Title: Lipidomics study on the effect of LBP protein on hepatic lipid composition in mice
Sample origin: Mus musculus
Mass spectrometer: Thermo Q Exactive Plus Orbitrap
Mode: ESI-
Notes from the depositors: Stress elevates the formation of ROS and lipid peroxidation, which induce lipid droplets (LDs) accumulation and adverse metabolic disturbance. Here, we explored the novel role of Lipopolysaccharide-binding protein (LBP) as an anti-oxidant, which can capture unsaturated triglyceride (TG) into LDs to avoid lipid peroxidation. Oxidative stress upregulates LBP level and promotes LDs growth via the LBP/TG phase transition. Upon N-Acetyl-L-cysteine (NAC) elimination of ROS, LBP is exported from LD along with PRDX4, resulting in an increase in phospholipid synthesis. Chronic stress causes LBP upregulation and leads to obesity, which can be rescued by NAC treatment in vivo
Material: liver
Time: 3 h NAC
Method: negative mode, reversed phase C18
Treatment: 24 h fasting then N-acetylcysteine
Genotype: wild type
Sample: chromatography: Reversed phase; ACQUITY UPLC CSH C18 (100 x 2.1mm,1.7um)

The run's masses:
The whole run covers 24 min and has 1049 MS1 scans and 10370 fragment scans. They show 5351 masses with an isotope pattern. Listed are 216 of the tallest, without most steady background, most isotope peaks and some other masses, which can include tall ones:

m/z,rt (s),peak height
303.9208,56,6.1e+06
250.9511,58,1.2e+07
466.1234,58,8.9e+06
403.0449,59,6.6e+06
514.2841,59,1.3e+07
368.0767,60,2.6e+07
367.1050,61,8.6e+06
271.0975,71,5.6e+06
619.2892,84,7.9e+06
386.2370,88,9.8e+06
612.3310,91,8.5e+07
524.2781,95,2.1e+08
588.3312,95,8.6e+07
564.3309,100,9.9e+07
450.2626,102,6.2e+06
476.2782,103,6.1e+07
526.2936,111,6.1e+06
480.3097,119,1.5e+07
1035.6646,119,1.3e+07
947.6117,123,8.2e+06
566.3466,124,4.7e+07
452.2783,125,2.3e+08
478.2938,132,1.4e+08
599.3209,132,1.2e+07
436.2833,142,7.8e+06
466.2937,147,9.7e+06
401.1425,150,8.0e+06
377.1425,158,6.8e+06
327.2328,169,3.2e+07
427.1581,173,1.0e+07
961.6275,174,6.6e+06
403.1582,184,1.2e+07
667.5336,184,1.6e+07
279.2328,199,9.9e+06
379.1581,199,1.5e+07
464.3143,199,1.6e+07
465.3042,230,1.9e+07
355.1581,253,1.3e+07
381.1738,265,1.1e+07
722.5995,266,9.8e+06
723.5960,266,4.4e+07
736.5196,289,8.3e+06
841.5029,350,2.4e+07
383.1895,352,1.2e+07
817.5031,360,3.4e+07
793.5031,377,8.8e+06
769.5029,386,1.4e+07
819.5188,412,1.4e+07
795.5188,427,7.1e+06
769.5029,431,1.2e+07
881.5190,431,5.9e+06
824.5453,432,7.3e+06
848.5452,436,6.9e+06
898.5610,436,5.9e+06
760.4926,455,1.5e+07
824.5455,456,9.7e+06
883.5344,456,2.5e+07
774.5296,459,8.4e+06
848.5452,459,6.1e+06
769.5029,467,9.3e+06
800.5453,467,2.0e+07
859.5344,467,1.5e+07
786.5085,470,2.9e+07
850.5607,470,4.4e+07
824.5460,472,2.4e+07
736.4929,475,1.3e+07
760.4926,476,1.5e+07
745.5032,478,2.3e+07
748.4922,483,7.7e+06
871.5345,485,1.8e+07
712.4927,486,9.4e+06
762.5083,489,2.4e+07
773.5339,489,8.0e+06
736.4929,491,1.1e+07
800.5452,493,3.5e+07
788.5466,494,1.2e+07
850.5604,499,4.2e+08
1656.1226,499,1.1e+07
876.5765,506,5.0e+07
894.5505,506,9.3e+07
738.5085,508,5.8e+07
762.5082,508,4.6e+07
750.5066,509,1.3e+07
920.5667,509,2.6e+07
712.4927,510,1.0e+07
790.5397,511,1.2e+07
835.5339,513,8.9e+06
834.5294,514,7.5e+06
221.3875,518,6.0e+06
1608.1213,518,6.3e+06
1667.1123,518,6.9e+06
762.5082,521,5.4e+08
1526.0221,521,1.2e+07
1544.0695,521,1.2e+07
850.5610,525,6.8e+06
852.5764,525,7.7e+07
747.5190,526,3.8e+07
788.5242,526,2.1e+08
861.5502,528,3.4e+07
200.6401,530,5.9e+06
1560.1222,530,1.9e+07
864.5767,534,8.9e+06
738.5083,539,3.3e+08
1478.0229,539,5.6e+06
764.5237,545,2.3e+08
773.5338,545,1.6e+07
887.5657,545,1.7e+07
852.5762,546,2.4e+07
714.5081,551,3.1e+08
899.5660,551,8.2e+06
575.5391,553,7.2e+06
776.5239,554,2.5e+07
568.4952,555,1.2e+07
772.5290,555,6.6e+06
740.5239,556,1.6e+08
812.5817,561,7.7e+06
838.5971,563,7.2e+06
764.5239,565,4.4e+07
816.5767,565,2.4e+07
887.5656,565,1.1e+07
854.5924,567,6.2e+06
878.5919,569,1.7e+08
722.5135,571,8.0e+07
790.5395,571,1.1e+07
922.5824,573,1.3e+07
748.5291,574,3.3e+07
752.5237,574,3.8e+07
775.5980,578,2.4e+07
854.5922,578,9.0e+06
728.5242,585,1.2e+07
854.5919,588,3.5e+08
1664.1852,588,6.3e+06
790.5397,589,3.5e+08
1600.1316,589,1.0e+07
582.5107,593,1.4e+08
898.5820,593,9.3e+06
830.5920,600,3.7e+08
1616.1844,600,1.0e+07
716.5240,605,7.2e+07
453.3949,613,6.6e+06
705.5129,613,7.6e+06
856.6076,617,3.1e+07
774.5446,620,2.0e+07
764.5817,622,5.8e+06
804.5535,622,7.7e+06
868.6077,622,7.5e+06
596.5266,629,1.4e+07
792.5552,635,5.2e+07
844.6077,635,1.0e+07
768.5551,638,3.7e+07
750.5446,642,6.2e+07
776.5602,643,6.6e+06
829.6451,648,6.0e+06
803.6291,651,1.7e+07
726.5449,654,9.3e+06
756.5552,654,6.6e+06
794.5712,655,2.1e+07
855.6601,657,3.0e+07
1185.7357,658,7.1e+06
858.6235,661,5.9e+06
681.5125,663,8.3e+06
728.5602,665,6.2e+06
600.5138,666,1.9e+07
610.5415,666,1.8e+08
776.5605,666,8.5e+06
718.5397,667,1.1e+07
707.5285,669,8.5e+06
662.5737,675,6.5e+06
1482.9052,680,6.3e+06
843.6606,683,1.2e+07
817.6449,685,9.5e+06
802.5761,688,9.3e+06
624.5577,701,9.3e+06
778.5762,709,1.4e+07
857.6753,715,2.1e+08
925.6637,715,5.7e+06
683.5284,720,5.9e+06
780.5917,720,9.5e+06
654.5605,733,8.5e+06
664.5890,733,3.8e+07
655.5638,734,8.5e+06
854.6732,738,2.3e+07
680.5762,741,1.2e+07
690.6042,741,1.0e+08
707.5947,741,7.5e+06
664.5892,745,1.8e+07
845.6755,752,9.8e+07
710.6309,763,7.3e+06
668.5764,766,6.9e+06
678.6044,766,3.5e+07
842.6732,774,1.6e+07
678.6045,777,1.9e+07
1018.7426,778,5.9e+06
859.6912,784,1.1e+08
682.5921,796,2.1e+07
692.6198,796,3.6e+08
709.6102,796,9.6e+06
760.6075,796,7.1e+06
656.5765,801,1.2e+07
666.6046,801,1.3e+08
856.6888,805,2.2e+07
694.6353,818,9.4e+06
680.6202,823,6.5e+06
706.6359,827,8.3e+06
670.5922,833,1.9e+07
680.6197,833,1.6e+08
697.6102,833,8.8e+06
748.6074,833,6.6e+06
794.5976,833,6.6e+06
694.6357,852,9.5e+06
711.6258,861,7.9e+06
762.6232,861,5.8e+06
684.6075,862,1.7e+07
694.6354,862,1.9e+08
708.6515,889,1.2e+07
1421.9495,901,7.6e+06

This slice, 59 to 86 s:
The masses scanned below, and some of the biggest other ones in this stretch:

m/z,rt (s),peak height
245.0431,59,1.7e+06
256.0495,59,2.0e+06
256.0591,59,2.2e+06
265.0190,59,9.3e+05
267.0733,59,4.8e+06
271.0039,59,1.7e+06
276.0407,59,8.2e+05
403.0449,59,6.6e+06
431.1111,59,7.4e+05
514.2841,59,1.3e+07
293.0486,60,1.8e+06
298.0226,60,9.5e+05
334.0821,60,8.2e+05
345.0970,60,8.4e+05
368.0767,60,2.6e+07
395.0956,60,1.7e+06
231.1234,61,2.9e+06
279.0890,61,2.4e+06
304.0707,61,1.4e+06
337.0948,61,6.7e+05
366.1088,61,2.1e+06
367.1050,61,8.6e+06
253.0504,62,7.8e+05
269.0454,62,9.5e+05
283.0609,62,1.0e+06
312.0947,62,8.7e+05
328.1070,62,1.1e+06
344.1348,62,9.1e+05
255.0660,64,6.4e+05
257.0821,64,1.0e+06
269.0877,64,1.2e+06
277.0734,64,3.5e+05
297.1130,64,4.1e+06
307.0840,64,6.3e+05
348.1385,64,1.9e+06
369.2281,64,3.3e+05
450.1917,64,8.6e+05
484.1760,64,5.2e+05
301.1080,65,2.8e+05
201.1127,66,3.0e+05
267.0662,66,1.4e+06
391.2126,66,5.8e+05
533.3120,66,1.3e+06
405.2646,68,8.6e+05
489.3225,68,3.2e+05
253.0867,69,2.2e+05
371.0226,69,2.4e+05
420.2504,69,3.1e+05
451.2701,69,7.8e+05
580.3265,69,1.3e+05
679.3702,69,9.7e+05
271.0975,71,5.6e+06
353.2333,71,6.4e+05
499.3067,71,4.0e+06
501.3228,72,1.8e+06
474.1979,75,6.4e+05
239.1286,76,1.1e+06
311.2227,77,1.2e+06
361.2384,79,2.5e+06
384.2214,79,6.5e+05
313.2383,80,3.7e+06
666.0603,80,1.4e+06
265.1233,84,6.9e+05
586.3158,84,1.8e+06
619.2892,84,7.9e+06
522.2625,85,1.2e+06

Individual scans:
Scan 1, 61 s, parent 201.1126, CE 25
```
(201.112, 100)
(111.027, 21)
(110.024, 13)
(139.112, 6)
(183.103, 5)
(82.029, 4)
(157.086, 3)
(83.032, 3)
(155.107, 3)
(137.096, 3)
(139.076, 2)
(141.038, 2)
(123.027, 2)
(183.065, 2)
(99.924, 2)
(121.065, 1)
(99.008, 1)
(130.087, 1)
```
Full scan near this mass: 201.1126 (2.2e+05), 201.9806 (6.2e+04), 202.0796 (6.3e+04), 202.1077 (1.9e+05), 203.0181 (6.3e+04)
Ion formula probably C10H17O4-. A better scan would help confirm this.

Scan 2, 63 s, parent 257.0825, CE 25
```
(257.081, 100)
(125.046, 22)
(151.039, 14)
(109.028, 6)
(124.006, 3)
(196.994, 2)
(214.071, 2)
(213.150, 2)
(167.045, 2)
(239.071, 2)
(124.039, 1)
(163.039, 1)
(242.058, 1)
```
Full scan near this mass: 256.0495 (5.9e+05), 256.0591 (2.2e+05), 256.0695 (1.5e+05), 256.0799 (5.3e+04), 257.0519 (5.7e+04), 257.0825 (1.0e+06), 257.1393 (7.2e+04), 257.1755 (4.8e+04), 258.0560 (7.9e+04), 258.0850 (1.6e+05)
Likely formula C15H14O4 ([M-H]-, ion C15H13O4-).

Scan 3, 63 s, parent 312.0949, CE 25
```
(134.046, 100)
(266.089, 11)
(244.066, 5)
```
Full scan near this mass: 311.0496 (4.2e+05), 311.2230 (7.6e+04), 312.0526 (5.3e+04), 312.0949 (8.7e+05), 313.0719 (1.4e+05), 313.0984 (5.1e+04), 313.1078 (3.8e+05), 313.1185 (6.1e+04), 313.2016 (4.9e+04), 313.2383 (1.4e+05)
Composition C11H14N5O6-; not identified further. Likely class: Purine nucleosides.
Peak formulas, by exact mass:
  m/z 266.089 C10H12N5O4- (CH2O2 lost)

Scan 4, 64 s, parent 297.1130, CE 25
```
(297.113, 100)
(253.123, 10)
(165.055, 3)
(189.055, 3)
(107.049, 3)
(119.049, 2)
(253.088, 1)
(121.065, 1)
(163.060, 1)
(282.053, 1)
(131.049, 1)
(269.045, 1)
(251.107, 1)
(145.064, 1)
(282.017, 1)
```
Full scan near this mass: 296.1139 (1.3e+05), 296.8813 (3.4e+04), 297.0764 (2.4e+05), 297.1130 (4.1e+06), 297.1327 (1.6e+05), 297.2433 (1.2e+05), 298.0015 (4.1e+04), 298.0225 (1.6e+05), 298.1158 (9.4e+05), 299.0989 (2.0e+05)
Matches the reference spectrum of Enterolactone. Formula C18H18O4, ion [M-H]-, structure O=C1OCC(Cc2cccc(O)c2)C1Cc1cccc(O)c1. (Furanoid lignans).
Peak formulas, by exact mass:
  m/z 297.113 C18H17O4- precursor
  m/z 253.123 C17H17O2- (CO2 lost)
  m/z 251.107 C17H15O2- (CH2O2 lost)
  m/z 189.055 C11H9O3-
  m/z 165.055 C9H9O3-
  m/z 121.065 C8H9O-
  m/z 119.049 C8H7O-
  m/z 107.049 C7H7O- (piece *Cc1cccc(O)c1)

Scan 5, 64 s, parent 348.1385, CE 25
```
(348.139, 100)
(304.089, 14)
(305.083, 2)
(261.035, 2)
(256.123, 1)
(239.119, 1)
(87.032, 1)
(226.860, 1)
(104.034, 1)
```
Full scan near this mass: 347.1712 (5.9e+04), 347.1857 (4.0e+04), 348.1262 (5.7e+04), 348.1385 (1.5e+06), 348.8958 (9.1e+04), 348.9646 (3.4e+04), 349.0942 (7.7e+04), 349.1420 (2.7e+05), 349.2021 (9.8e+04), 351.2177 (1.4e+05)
Tentative formulas, best first: C17H22N3O3S- 0.38.

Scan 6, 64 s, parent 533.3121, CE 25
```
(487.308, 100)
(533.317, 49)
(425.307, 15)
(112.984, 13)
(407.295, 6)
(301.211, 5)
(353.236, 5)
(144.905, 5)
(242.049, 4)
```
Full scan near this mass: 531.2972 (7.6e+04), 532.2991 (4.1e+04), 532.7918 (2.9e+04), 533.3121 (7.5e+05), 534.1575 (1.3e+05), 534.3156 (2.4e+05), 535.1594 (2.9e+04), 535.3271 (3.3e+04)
Composition C30H45O8-; not identified further.

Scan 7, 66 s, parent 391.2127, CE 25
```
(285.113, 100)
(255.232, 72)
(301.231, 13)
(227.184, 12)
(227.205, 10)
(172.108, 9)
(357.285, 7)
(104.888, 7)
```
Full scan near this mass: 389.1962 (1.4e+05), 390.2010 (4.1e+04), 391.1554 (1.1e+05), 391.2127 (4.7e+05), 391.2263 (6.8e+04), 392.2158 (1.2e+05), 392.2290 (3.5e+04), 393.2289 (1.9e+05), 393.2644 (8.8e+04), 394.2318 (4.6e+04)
Ion formula probably C22H31O6-. A better scan would help confirm this.

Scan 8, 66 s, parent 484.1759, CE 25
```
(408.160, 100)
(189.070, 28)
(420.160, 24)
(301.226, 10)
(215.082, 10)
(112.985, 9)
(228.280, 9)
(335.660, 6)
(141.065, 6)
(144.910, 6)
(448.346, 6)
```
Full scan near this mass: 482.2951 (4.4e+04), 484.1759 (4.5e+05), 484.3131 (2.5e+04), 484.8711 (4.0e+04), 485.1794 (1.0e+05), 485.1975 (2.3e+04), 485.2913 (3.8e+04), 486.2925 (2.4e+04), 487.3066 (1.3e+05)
Composition C21H30N3O8S-; not identified further. Likely class: Polypeptides.
Peak formulas, by exact mass:
  m/z 420.160 C20H26N3O5S- (CH2O2 + H2O lost)
  m/z 408.160 C19H26N3O5S- (C2H4O3 lost)
  m/z 215.082 C12H11N2O2-
  m/z 189.070 C7H13N2O2S-

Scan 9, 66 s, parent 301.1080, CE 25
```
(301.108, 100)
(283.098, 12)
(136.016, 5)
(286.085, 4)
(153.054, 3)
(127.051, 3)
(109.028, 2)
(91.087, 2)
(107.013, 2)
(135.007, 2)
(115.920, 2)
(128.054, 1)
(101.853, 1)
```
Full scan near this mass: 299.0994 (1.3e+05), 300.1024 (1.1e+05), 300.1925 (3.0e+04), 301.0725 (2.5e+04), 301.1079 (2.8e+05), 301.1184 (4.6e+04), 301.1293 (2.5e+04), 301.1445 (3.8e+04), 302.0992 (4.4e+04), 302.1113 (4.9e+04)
Likely formula C17H18O5 ([M-H]-, ion C17H17O5-).
Peak formulas, by exact mass:
  m/z 301.108 C17H17O5- precursor
  m/z 286.085 C16H14O5-•
  m/z 283.098 C17H15O4- (H2O lost)
  m/z 136.016 C7H4O3-•

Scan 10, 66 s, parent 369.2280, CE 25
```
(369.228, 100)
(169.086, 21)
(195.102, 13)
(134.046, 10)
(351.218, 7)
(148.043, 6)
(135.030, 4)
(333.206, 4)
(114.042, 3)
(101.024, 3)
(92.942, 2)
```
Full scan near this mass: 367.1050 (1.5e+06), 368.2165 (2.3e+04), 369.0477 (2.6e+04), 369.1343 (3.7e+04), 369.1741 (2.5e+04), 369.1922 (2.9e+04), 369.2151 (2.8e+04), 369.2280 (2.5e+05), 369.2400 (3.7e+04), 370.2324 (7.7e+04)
Tentatively TXB2, CCCCCC(O)C=CC1OC(O)CC(O)C1CC=CCCCC(=O)O or a related isomer (C20H34O6, [M-H]-). Likely class: Fatty Acyls.
Peak formulas, by exact mass:
  m/z 369.228 C20H33O6- precursor
  m/z 351.218 C20H31O5- (H2O lost)
  m/z 195.102 C11H15O3-
  m/z 169.086 C9H13O3-
  m/z 135.030 C4H7O5-
  m/z 101.024 C4H5O3-
Chance of each structure for C20H34O6 [M-H]-:
  TXB2, CCCCCC(O)C=CC1OC(O)CC(O)C1CC=CCCCC(=O)O (0.15)
  something else (0.85)

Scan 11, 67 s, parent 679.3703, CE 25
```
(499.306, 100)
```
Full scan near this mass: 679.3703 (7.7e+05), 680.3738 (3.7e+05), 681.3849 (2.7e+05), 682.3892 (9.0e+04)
Composition C36H55O12-; not identified further. A better scan would help confirm this.
Peak formulas, by exact mass:
  m/z 499.306 C30H43O6-

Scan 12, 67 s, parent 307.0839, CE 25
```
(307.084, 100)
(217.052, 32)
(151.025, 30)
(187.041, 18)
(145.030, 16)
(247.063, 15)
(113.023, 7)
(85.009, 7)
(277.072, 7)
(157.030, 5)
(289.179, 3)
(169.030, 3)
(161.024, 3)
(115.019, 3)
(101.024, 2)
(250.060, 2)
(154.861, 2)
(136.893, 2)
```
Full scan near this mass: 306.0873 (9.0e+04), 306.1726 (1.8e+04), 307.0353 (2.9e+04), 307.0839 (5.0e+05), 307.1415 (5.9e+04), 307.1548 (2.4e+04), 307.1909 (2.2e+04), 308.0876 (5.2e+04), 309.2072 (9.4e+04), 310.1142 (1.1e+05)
Neutral losses: CH2O to 277.072, C2H4O2 to 247.063, C6H10O5 to 145.030.

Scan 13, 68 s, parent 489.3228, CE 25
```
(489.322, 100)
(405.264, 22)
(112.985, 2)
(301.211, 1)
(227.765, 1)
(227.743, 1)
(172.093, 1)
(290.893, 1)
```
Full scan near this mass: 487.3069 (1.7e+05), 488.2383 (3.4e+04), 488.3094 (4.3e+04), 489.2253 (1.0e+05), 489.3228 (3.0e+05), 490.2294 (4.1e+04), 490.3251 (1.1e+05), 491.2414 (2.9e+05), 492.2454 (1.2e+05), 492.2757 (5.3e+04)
Tentative formulas, best first: C29H45O6- 0.26.

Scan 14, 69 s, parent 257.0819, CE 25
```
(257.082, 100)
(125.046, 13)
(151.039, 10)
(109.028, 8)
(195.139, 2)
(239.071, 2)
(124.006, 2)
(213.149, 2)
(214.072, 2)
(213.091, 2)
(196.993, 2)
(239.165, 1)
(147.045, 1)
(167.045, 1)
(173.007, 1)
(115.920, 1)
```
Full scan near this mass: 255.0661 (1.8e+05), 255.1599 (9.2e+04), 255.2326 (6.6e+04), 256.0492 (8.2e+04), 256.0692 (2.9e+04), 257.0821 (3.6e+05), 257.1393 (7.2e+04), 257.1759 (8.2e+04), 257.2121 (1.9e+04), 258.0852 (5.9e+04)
Likely formula C15H14O4 ([M-H]-, ion C15H13O4-).

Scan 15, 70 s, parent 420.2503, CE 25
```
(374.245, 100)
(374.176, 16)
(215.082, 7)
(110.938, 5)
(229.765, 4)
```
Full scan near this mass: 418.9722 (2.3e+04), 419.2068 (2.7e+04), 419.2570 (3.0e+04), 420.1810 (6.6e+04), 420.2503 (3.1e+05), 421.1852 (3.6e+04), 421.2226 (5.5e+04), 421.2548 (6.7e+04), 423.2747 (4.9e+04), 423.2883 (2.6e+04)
Ion formula probably C22H34N3O5-. A better scan would help confirm this.
Peak formulas, by exact mass:
  m/z 374.245 C21H32N3O3- (CH2O2 lost)
  m/z 215.082 C12H11N2O2-

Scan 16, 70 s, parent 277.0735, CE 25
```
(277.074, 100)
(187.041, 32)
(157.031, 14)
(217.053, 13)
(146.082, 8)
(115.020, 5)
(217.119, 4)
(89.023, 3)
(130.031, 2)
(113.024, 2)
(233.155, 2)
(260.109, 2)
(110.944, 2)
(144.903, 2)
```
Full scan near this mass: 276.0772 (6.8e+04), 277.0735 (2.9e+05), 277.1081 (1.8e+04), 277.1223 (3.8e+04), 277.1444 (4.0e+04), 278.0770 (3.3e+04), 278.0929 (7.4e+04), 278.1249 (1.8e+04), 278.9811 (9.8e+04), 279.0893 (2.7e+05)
Neutral losses: C2H4O2 to 217.053, C6H10O5 to 115.020.

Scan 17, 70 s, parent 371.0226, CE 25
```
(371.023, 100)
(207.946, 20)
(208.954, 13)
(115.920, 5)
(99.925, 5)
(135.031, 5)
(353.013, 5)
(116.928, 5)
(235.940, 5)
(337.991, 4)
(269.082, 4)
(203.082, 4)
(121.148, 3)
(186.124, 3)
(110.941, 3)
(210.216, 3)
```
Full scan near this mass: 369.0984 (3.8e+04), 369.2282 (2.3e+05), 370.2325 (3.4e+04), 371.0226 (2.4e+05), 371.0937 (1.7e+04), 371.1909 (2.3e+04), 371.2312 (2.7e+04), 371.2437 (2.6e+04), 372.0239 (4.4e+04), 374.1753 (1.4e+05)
Reads as inorganic or metal-containing ion.

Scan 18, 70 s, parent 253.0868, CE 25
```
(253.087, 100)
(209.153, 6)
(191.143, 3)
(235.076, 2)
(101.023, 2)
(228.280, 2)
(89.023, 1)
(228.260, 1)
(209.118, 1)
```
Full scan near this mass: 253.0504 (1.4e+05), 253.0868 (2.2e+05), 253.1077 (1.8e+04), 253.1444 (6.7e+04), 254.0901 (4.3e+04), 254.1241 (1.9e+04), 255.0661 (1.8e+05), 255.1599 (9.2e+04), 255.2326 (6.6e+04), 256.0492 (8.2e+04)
Composition C16H13O3-; not identified further. This ion alone may not settle the call. The spectrum may be mixed.

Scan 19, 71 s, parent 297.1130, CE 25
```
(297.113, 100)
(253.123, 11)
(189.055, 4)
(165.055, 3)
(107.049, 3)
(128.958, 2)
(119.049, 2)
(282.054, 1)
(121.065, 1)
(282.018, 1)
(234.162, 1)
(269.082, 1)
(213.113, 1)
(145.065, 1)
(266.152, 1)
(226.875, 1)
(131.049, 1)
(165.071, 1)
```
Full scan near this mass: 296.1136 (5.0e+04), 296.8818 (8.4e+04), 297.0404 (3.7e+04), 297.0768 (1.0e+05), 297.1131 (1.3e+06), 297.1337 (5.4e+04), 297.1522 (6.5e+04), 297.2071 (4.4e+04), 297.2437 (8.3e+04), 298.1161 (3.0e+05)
Level 2: Enterolactone | C18H18O4 | [M-H]- | O=C1OCC(Cc2cccc(O)c2)C1Cc1cccc(O)c1 Regioisomers cannot be ruled out by MS2. Compound class: Lignans, neolignans and related compounds / Furanoid lignans.
Peak formulas, by exact mass:
  m/z 297.113 C18H17O4- precursor
  m/z 253.123 C17H17O2- (CO2 lost)
  m/z 189.055 C11H9O3-
  m/z 165.055 C9H9O3-
  m/z 121.065 C8H9O-
  m/z 119.049 C8H7O-
  m/z 107.049 C7H7O- (piece *Cc1cccc(O)c1)

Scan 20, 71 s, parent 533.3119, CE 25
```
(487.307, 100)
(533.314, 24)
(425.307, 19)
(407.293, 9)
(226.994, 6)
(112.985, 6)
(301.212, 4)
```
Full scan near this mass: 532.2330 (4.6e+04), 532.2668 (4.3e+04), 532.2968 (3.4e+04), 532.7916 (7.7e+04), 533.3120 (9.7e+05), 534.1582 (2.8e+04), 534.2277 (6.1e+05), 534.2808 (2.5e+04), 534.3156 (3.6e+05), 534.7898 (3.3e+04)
Composition C30H45O8-; not identified further. A better scan would help confirm this.
Peak formulas, by exact mass:
  m/z 533.314 C30H45O8- precursor
  m/z 487.307 C29H43O6- (CH2O2 lost)

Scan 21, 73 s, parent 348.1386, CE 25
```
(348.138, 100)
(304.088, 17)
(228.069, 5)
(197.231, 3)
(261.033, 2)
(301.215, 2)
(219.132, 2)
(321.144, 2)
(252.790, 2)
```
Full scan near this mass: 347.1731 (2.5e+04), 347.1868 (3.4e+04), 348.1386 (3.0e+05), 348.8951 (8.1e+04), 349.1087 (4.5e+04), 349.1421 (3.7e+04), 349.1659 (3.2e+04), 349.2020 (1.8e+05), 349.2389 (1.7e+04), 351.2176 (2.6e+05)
Tentative formulas, best first: C17H22N3O3S- 0.46.

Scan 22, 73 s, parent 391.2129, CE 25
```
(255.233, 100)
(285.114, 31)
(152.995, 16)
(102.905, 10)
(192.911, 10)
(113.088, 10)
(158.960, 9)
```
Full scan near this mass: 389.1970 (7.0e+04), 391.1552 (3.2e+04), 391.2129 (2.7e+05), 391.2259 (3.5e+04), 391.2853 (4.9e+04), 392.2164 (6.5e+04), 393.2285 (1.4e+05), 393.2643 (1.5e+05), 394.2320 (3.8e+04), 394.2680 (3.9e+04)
Ion formula probably C22H31O6-. A better scan would help confirm this.

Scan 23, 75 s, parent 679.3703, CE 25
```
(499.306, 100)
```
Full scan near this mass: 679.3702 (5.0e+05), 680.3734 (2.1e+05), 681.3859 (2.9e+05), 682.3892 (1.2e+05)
Composition C36H55O12-; not identified further.
Peak formulas, by exact mass:
  m/z 499.306 C30H43O6-

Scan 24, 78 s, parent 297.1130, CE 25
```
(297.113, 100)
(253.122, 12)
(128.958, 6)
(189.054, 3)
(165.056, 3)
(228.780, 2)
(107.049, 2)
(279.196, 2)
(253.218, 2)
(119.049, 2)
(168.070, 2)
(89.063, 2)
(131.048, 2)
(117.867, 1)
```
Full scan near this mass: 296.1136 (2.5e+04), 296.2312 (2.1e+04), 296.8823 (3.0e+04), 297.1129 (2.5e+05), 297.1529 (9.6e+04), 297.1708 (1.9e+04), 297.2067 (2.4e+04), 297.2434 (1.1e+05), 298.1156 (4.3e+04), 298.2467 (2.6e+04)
Composition C18H17O4-; not identified further. The spectrum may be mixed.

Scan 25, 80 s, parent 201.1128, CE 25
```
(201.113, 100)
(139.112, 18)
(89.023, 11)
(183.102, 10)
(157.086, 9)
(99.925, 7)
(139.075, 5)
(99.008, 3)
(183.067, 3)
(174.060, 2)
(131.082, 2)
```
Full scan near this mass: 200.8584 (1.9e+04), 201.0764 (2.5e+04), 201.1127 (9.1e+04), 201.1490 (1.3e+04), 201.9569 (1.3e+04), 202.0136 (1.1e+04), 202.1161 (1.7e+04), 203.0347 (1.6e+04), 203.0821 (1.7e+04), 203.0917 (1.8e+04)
Composition C10H17O4-; not identified further. May be an in-source fragment.

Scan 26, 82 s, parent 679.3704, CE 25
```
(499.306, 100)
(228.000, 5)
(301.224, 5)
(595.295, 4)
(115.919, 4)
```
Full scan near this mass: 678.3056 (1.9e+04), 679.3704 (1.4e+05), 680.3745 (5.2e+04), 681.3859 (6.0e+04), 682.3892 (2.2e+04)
Composition C36H55O12-; not identified further. A better scan would help confirm this.
Peak formulas, by exact mass:
  m/z 499.306 C30H43O6-

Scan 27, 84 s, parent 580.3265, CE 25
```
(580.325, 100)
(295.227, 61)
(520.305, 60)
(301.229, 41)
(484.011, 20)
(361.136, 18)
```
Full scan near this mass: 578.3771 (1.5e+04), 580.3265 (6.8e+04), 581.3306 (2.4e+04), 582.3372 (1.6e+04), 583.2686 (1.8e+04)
Ion formula probably C27H51NO10P-. This ion alone may not settle the call.
Peak formulas, by exact mass:
  m/z 580.325 C27H51NO10P- precursor
  m/z 520.305 C25H47NO8P- (C2H4O2 lost)
  m/z 295.227 C18H31O3-

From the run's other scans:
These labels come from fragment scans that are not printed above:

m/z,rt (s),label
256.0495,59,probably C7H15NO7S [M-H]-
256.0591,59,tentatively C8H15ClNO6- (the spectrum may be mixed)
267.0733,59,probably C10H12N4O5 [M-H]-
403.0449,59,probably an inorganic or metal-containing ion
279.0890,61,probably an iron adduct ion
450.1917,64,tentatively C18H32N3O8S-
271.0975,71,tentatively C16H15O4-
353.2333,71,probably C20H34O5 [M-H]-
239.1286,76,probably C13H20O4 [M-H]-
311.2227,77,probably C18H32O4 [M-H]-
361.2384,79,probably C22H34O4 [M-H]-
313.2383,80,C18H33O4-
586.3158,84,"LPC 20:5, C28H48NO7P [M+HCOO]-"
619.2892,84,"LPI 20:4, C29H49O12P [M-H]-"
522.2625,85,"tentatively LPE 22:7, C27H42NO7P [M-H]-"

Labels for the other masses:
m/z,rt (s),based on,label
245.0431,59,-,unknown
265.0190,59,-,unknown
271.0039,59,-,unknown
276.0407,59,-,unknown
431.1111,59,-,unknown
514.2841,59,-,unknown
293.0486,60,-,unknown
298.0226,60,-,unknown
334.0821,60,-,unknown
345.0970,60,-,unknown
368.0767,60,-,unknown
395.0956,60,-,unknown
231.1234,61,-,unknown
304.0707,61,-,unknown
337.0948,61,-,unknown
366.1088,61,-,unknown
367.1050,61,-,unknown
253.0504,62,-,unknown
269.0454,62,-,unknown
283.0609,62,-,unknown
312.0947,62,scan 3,C11H14N5O6-
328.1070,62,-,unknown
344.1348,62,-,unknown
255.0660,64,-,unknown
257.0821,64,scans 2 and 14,probably C15H14O4 [M-H]-
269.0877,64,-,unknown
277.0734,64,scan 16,unknown
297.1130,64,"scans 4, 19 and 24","putatively Enterolactone, C18H18O4 [M-H]-"
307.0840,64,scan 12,unknown
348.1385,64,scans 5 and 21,unknown
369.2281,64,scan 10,"tentatively TXB2 or an isomer, C20H34O6 [M-H]-"
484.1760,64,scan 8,C21H30N3O8S-
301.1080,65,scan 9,probably C17H18O5 [M-H]-
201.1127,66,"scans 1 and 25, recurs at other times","tentatively C10H17O4- (perhaps background, or a peak's tail)"
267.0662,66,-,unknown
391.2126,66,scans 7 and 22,tentatively C22H31O6-
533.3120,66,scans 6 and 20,probably C30H45O8-
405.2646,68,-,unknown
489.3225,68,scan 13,unknown
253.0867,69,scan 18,probably C16H13O3- (the spectrum may be mixed)
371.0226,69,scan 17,probably an inorganic or metal-containing ion
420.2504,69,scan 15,tentatively C22H34N3O5-
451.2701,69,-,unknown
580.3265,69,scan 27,tentatively C27H51NO10P-
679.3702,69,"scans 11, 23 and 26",probably C36H55O12-
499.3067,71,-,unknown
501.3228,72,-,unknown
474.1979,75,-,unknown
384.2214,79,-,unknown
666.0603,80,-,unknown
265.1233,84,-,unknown